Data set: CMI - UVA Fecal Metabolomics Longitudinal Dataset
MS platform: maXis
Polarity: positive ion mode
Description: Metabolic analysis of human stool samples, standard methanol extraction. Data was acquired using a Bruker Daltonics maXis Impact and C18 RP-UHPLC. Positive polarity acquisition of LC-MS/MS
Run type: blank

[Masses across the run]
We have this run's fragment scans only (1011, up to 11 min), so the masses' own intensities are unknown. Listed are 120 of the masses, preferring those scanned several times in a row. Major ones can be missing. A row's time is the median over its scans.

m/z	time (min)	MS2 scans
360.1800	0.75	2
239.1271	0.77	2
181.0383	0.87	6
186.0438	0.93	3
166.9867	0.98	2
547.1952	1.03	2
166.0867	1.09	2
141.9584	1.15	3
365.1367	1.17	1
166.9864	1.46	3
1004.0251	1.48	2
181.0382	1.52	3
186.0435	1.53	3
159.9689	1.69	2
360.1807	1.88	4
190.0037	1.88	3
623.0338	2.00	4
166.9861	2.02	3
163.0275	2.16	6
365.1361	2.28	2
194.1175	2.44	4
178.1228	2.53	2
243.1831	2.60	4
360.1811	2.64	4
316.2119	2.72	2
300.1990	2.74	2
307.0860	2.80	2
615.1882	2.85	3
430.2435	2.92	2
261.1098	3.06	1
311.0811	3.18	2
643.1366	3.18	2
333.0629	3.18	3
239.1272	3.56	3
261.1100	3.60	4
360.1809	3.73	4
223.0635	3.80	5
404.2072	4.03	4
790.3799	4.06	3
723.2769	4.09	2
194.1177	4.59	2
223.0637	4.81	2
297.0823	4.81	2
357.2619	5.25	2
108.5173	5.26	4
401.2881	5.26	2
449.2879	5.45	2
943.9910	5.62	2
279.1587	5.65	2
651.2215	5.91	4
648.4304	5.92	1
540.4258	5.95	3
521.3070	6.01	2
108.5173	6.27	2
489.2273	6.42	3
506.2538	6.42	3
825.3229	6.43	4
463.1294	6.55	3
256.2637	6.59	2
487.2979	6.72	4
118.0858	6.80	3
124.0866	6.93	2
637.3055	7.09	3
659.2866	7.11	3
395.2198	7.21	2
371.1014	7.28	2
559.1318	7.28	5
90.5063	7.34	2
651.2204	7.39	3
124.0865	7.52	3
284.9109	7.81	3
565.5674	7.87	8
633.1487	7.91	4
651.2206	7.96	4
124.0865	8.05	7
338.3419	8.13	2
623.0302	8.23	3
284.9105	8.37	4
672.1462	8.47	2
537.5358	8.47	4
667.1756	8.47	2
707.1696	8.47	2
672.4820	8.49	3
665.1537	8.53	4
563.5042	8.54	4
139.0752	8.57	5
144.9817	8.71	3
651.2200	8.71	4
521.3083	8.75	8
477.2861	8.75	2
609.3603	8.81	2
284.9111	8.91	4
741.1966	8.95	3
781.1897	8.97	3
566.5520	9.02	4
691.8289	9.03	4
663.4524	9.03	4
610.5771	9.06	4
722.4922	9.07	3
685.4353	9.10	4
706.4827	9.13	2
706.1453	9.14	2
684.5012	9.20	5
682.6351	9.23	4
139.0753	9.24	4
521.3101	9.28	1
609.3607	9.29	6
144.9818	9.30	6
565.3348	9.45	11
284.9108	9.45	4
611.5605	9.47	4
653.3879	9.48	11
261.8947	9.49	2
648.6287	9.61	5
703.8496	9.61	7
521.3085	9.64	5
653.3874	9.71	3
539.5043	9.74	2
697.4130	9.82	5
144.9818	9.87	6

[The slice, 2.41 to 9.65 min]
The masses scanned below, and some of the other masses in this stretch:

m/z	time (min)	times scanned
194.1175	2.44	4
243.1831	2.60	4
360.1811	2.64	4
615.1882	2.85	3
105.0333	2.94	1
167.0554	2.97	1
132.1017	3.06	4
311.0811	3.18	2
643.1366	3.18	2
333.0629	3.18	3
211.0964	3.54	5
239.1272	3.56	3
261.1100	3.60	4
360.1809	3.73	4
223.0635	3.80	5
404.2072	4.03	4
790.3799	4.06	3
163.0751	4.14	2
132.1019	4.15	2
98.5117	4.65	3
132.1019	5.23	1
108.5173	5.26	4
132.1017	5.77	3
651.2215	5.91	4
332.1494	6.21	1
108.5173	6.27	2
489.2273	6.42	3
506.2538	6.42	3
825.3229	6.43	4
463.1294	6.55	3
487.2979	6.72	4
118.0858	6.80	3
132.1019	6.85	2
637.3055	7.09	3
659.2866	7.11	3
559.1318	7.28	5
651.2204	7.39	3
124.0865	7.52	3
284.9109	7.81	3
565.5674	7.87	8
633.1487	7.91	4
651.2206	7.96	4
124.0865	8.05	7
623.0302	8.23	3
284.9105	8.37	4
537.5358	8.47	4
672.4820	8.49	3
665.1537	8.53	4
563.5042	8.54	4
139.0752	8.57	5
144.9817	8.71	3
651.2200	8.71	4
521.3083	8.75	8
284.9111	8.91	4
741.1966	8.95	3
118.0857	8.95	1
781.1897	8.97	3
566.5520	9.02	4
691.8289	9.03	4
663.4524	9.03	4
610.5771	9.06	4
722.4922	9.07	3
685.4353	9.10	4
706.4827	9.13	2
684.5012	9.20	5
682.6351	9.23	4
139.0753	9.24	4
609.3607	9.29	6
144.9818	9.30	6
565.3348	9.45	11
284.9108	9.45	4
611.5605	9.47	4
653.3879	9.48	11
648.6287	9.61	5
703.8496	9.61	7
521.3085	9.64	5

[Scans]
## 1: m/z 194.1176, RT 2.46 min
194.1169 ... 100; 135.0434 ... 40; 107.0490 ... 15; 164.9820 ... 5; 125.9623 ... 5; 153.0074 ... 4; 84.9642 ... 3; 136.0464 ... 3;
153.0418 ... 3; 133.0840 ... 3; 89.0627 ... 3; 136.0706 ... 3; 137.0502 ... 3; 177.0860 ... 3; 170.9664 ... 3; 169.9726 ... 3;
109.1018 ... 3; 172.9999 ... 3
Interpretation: Ion formula C11H16NO2+; adduct and structure open.

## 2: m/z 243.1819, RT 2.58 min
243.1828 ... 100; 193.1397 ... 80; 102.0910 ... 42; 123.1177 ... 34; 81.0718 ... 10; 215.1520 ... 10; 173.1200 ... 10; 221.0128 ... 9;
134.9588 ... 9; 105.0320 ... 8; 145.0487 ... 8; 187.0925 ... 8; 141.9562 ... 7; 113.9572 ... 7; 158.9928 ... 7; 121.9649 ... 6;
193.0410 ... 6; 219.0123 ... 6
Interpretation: No annotation.

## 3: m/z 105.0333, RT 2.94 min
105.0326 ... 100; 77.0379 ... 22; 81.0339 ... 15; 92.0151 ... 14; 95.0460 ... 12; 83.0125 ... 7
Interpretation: Precursor loses CO to 77.0379. Ion formula C7H5O+; adduct and structure open. Possibly formed in the source.

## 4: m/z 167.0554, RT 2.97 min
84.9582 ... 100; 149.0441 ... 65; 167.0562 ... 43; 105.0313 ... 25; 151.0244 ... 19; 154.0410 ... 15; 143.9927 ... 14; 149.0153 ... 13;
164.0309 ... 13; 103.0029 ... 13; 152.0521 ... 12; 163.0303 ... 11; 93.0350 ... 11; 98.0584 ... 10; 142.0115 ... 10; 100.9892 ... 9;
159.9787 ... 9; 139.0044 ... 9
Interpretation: Precursor loses H2O to 149.0441. Ion formula probably C5H11O6+. Much of the strong signal is not assigned to this ion.

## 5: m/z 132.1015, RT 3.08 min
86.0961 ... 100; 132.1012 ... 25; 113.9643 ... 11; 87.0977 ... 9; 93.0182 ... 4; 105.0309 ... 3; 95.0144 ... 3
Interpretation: Precursor loses CH2O2 to 86.0961. Tentatively Leucine, CC(C)CC(N)C(=O)O or a related isomer (C6H13NO2, [M+H]+). Likely class: Carboxylic acids and derivatives.

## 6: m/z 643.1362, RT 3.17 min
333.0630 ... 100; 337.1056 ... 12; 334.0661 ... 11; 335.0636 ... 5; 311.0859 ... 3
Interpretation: Ion formula C24H28N8NaO8S2+; adduct and structure open.

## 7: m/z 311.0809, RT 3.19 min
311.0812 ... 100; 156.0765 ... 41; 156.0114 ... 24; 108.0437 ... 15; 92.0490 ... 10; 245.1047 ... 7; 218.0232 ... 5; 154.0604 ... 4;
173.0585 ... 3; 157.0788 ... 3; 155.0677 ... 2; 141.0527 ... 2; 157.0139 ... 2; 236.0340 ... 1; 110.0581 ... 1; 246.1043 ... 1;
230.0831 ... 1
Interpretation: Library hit: Sulfadimethoxine; C12H14N4O4S; [M+H]+; COc1cc(NS(=O)(=O)c2ccc(N)cc2)nc(OC)n1. Ambiguous: Sulfadoxine (COc1ncnc(NS(=O)(=O)c2ccc(N)cc2)c1OC) fits too. Belongs to Benzenoids > Benzene and substituted derivatives.

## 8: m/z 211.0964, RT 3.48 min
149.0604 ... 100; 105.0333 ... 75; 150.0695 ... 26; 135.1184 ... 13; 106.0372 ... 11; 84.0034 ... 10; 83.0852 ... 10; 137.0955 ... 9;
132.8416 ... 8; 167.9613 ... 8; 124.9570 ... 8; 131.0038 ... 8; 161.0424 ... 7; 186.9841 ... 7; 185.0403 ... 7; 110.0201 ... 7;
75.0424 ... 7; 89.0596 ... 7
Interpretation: Likely formula C11H14O4 ([M+H]+, ion C11H15O4+). Likely class: Benzene and substituted derivatives.
Structure candidates for C11H14O4 [M+H]+, most likely first: 2-(2-Hydroxyethoxy)ethyl benzoate, O=C(OCCOCCO)c1ccccc1, p=0.38; 2-(methoxymethoxy)ethyl benzoate, COCOCCOC(=O)c1ccccc1, p=0.22; something else, p=0.40

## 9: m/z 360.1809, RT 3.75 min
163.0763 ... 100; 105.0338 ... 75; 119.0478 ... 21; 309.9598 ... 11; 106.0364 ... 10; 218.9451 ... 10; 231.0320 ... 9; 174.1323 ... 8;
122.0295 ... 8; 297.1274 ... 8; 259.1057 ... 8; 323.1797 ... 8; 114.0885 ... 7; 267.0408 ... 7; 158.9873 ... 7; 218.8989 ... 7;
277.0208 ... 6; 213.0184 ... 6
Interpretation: Ion formula C20H26NO5+; adduct and structure open.

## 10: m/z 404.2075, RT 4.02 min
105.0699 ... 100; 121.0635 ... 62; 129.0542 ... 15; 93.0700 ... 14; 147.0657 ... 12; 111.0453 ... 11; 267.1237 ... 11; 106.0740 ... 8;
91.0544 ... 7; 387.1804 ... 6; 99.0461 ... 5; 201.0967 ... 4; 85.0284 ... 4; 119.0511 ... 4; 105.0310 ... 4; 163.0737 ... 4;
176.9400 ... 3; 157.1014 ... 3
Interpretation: Likely formula C22H26O6 ([M+NH4]+, ion C22H30NO6+).
Structure candidates for C22H26O6 [M+NH4]+, most likely first: Cc1ccc(C2OC3COC(c4ccc(C)cc4)OC3C(C(O)CO)O2)cc1, p=0.47; Cc1ccc(C2OCC(C(O)C(O)C3COC(c4ccc(C)cc4)O3)O2)cc1, p=0.09; Cc1ccccc1C1OC2COC(c3ccccc3C)OC2C(C(O)CO)O1, p=0.04; Cc1ccc(C2OCC(C3OC(c4ccc(C)cc4)OC3C(O)CO)O2)cc1, p=0.03; something else, p=0.37

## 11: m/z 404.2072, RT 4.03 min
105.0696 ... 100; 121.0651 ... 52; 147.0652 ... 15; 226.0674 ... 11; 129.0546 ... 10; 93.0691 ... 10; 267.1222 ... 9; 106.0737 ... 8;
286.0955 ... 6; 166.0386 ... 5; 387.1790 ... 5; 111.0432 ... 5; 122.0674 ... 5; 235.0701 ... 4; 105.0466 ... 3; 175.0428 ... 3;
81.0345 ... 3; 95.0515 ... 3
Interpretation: Likely formula C22H26O6 ([M+NH4]+, ion C22H30NO6+).
Structure candidates for C22H26O6 [M+NH4]+, most likely first: Cc1ccc(C2OC3COC(c4ccc(C)cc4)OC3C(C(O)CO)O2)cc1, p=0.47; Cc1ccc(C2OCC(C(O)C(O)C3COC(c4ccc(C)cc4)O3)O2)cc1, p=0.09; Cc1ccccc1C1OC2COC(c3ccccc3C)OC2C(C(O)CO)O1, p=0.04; Cc1ccc(C2OCC(C3OC(c4ccc(C)cc4)OC3C(O)CO)O2)cc1, p=0.03; something else, p=0.37

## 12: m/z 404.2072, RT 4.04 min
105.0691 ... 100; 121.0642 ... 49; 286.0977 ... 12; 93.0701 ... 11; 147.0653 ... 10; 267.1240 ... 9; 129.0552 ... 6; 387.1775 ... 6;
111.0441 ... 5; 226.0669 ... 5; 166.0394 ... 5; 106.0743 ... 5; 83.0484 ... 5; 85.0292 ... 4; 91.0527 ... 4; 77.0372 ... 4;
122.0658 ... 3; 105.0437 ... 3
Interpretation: Likely formula C22H26O6 ([M+NH4]+, ion C22H30NO6+).
Structure candidates for C22H26O6 [M+NH4]+, most likely first: Cc1ccc(C2OC3COC(c4ccc(C)cc4)OC3C(C(O)CO)O2)cc1, p=0.47; Cc1ccc(C2OCC(C(O)C(O)C3COC(c4ccc(C)cc4)O3)O2)cc1, p=0.09; Cc1ccccc1C1OC2COC(c3ccccc3C)OC2C(C(O)CO)O1, p=0.04; Cc1ccc(C2OCC(C3OC(c4ccc(C)cc4)OC3C(O)CO)O2)cc1, p=0.03; something else, p=0.37

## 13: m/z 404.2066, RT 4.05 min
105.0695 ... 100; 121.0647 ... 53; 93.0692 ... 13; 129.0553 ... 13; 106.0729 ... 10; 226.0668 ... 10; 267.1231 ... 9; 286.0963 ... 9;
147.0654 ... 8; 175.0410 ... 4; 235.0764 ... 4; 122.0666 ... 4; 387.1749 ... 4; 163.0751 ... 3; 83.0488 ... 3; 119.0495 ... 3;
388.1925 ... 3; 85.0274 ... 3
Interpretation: Likely formula C22H26O6 ([M+NH4]+, ion C22H30NO6+).
Structure candidates for C22H26O6 [M+NH4]+, most likely first: Cc1ccc(C2OC3COC(c4ccc(C)cc4)OC3C(C(O)CO)O2)cc1, p=0.47; Cc1ccc(C2OCC(C(O)C(O)C3COC(c4ccc(C)cc4)O3)O2)cc1, p=0.09; Cc1ccccc1C1OC2COC(c3ccccc3C)OC2C(C(O)CO)O1, p=0.04; Cc1ccc(C2OCC(C3OC(c4ccc(C)cc4)OC3C(O)CO)O2)cc1, p=0.03; something else, p=0.37

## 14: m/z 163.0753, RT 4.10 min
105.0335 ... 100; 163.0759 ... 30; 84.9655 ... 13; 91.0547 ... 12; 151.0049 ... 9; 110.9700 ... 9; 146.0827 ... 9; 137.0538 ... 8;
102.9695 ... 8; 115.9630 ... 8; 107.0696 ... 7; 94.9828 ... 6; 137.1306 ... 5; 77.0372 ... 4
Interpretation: Likely formula C10H10O2 ([M+H]+, ion C10H11O2+).

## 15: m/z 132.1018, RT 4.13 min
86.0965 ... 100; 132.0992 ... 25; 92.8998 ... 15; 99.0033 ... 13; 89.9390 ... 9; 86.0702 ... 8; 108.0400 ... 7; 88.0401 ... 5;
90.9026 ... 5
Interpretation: Likely formula C6H13NO2 ([M+H]+, ion C6H14NO2+). Likely class: Carboxylic acids and derivatives.
Structure candidates for C6H13NO2 [M+H]+, most likely first: Isoleucine, CCC(C)C(N)C(=O)O, p=0.18; Leucine, CC(C)CC(N)C(=O)O, p=0.05; something else, p=0.77

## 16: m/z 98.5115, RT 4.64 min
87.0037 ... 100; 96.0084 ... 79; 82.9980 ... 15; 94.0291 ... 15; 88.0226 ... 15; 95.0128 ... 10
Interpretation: No confident match or formula.

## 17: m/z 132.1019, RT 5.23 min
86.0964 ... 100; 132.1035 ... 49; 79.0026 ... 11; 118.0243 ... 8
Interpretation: Likely formula C6H13NO2 ([M+H]+, ion C6H14NO2+). Likely class: Carboxylic acids and derivatives.

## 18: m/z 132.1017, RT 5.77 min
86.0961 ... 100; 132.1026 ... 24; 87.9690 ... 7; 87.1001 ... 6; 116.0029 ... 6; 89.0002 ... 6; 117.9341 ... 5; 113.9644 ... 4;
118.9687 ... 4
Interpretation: Likely formula C6H13NO2 ([M+H]+, ion C6H14NO2+). Likely class: Carboxylic acids and derivatives.
Structure candidates for C6H13NO2 [M+H]+, most likely first: Leucine, CC(C)CC(N)C(=O)O, p=0.34; Isoleucine, CCC(C)C(N)C(=O)O, p=0.03; something else, p=0.63

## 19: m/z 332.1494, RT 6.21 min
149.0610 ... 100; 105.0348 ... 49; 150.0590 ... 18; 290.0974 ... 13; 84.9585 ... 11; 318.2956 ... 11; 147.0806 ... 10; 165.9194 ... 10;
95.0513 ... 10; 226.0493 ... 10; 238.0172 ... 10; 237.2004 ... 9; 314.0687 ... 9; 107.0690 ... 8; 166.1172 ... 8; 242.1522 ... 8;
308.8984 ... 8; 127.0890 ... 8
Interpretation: Ion formula probably C18H22NO5+. This ion alone may not settle the call.

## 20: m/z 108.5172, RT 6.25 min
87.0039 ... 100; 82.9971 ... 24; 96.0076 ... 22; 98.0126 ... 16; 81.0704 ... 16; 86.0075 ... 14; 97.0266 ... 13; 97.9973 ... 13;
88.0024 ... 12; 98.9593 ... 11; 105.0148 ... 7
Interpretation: No annotation.

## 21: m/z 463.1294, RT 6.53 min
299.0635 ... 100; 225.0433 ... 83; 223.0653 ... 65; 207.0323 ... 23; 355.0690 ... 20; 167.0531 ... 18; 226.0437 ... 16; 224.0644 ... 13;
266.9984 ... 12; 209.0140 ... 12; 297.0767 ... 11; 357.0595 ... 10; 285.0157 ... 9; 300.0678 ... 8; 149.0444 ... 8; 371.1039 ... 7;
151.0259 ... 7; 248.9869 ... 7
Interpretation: Likely siloxane background ion.

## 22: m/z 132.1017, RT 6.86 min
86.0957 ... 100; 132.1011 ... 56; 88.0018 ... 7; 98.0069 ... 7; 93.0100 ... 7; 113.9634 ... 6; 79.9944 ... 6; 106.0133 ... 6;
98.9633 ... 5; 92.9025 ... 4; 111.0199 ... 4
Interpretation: Likely formula C6H13NO2 ([M+H]+, ion C6H14NO2+). Likely class: Carboxylic acids and derivatives.
Structure candidates for C6H13NO2 [M+H]+, most likely first: Isoleucine, CCC(C)C(N)C(=O)O, p=0.18; Leucine, CC(C)CC(N)C(=O)O, p=0.04; something else, p=0.78

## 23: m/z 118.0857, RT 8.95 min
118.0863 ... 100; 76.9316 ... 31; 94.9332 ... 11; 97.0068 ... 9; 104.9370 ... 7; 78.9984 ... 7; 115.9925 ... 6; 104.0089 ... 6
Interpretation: Ion formula probably C5H12NO2+. A better scan would help confirm this.

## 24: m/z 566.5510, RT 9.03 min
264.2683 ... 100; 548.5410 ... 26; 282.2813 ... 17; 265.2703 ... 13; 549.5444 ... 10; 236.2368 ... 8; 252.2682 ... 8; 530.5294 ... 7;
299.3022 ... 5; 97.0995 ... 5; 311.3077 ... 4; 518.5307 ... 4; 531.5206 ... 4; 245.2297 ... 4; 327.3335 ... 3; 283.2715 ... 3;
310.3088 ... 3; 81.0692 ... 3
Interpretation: Level 3: Cer 18:1;O2/18:0 | C36H71NO3 | [M+H]+.

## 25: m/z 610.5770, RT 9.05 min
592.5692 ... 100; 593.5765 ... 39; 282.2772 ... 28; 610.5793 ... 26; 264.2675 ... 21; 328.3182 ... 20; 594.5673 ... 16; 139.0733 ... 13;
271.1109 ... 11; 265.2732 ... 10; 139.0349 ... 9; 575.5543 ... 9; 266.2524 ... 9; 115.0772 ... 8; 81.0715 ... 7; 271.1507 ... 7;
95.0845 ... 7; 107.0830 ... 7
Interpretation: Probably Cer 38:1;O3, C38H75NO4, as [M+H]+.

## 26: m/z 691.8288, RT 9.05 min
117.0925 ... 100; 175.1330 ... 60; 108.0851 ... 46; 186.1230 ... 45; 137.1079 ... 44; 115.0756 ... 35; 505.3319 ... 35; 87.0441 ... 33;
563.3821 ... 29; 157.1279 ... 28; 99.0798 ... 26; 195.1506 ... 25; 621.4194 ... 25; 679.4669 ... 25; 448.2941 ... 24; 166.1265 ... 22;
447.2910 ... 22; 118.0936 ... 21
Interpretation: Fragments with one fitting formula: 137.1079 C8H13N2+, 87.0441 C4H7O2+.

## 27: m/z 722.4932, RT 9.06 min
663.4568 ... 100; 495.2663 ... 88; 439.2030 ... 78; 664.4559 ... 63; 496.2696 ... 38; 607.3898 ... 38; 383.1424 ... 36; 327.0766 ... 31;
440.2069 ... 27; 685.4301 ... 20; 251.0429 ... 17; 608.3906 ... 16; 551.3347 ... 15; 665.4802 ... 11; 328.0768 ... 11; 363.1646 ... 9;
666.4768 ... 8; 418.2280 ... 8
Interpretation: Ion formula probably C44H69NO5P+.

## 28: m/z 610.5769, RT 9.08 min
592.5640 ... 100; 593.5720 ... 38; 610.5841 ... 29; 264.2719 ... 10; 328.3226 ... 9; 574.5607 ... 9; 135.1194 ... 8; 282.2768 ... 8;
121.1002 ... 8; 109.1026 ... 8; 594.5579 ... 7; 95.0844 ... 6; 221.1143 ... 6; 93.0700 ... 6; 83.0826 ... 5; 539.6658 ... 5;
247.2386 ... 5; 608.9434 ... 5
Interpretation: Precursor loses H2O to 592.5640. A weak lead: Cer 38:1;O3, C38H75NO4, [M+H]+.

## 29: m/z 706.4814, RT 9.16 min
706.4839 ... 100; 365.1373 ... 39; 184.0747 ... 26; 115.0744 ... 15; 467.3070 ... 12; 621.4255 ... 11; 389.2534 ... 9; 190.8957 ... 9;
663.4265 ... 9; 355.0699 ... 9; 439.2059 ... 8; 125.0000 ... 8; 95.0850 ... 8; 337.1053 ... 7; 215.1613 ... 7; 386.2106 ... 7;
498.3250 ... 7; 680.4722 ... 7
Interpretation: Level 3: PC O-32:7 | C40H68NO7P | [M+H]+.

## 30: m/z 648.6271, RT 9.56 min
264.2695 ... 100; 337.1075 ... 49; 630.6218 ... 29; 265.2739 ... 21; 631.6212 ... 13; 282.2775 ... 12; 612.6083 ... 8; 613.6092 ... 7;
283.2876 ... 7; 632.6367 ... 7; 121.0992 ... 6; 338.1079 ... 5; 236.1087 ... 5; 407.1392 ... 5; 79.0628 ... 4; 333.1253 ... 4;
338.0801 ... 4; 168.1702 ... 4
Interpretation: Cer 18:1;O2/24:1, C42H81NO3, [M+H]+; ceramide by its class-specific fragments.

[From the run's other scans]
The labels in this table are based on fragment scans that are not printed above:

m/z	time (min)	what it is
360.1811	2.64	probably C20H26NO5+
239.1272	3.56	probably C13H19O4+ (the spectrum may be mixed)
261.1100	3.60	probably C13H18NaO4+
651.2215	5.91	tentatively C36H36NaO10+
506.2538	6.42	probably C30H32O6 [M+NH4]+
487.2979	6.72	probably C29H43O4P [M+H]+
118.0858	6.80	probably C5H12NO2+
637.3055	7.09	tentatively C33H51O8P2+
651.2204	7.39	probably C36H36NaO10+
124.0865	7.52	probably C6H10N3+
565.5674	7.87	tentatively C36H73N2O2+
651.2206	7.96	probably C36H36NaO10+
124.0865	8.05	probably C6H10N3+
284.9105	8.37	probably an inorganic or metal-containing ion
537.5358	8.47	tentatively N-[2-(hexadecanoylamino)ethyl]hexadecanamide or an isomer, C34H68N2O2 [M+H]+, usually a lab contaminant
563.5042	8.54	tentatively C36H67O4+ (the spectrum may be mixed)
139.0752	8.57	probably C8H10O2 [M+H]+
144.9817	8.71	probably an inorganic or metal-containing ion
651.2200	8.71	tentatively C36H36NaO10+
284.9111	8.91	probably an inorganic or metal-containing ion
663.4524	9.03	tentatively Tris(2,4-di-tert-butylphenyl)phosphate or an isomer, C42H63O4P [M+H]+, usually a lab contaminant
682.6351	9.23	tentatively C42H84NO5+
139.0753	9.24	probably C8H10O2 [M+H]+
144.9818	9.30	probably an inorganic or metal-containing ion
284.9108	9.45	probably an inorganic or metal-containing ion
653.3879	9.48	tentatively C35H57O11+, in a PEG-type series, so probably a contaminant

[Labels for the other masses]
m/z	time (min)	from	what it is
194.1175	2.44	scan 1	C11H16NO2+
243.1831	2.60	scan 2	not assigned
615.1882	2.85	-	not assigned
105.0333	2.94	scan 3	probably C7H5O+
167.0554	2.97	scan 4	tentatively C5H11O6+ (the spectrum may be mixed)
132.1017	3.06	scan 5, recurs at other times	tentatively Leucine or an isomer, C6H13NO2 [M+H]+ (perhaps background, or a peak's tail)
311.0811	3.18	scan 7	putatively Sulfadimethoxine or an isomer, C12H14N4O4S [M+H]+, often an added standard
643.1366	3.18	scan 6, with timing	probably [2M+Na]+ of the molecule that gives 311.0811 (putatively Sulfadimethoxine or an isomer), often an added standard
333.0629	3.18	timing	probably [M+Na]+ of the molecule that gives 311.0811 (putatively Sulfadimethoxine or an isomer), often an added standard
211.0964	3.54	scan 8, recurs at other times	probably C11H14O4 [M+H]+ (perhaps background, or a peak's tail)
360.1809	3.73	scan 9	C20H26NO5+
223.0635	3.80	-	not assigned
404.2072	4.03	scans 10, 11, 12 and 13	probably C22H26O6 [M+NH4]+
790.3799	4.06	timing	probably [2M+NH4]+ of the molecule that gives 404.2072 (C22H26O6)
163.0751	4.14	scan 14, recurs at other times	probably C10H10O2 [M+H]+ (perhaps background, or a peak's tail)
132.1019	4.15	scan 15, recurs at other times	probably C6H13NO2 [M+H]+ (perhaps background, or a peak's tail)
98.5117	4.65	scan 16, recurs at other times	not assigned (perhaps background, or a peak's tail)
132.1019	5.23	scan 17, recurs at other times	probably C6H13NO2 [M+H]+ (perhaps background, or a peak's tail)
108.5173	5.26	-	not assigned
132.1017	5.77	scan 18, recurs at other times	probably C6H13NO2 [M+H]+ (perhaps background, or a peak's tail)
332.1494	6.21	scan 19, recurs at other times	tentatively C18H22NO5+ (perhaps background, or a peak's tail)
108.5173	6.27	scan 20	not assigned
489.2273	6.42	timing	probably [M+H]+ of the molecule that gives 506.2538 (C30H32O6)
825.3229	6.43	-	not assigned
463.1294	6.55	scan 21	probably a siloxane background ion
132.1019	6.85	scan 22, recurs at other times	probably C6H13NO2 [M+H]+ (perhaps background, or a peak's tail)
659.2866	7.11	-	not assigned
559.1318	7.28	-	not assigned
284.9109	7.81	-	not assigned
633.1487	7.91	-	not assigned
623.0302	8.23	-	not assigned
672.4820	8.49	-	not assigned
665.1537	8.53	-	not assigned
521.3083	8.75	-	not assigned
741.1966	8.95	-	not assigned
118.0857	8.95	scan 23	tentatively C5H12NO2+
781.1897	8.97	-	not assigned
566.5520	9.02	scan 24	Cer 18:1;O2/18:0, C36H71NO3 [M+H]+
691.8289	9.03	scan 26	not assigned
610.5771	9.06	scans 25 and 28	likely Cer 38:1;O3, C38H75NO4 [M+H]+
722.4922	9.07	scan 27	tentatively C44H69NO5P+
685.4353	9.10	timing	probably [M+Na]+ of the molecule that gives 663.4524 (tentatively Tris(2,4-di-tert-butylphenyl)phosphate or an isomer), usually a lab contaminant
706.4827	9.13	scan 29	PC O-32:7, C40H68NO7P [M+H]+
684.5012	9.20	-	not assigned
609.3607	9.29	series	probably a PEG-type polymer or detergent, in a series 44.026 Da apart in neutral mass
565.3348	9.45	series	probably a PEG-type polymer or detergent, in a series 44.026 Da apart in neutral mass
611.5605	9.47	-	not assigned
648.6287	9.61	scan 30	Cer 18:1;O2/24:1, C42H81NO3 [M+H]+
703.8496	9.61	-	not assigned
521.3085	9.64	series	probably a PEG-type polymer or detergent, in a series 44.026 Da apart in neutral mass

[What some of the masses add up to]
- At 3.18 min, 3 masses probably come from one molecule, putatively Sulfadimethoxine or an isomer (C12H14N4O4S), often an added standard: 311.0811 [M+H]+, 333.0629 [M+Na]+ and 643.1366 [2M+Na]+.
- At 4.03 min, 2 masses probably come from one molecule, C22H26O6: 404.2072 [M+NH4]+ and 790.3799 [2M+NH4]+.
- At 6.42 min, 2 masses probably come from one molecule, C30H32O6: 506.2538 [M+NH4]+ and 489.2273 [M+H]+.
- At 9.03 min, 2 masses probably come from one molecule, tentatively Tris(2,4-di-tert-butylphenyl)phosphate or an isomer (C42H63O4P), usually a lab contaminant: 663.4524 [M+H]+ and 685.4353 [M+Na]+.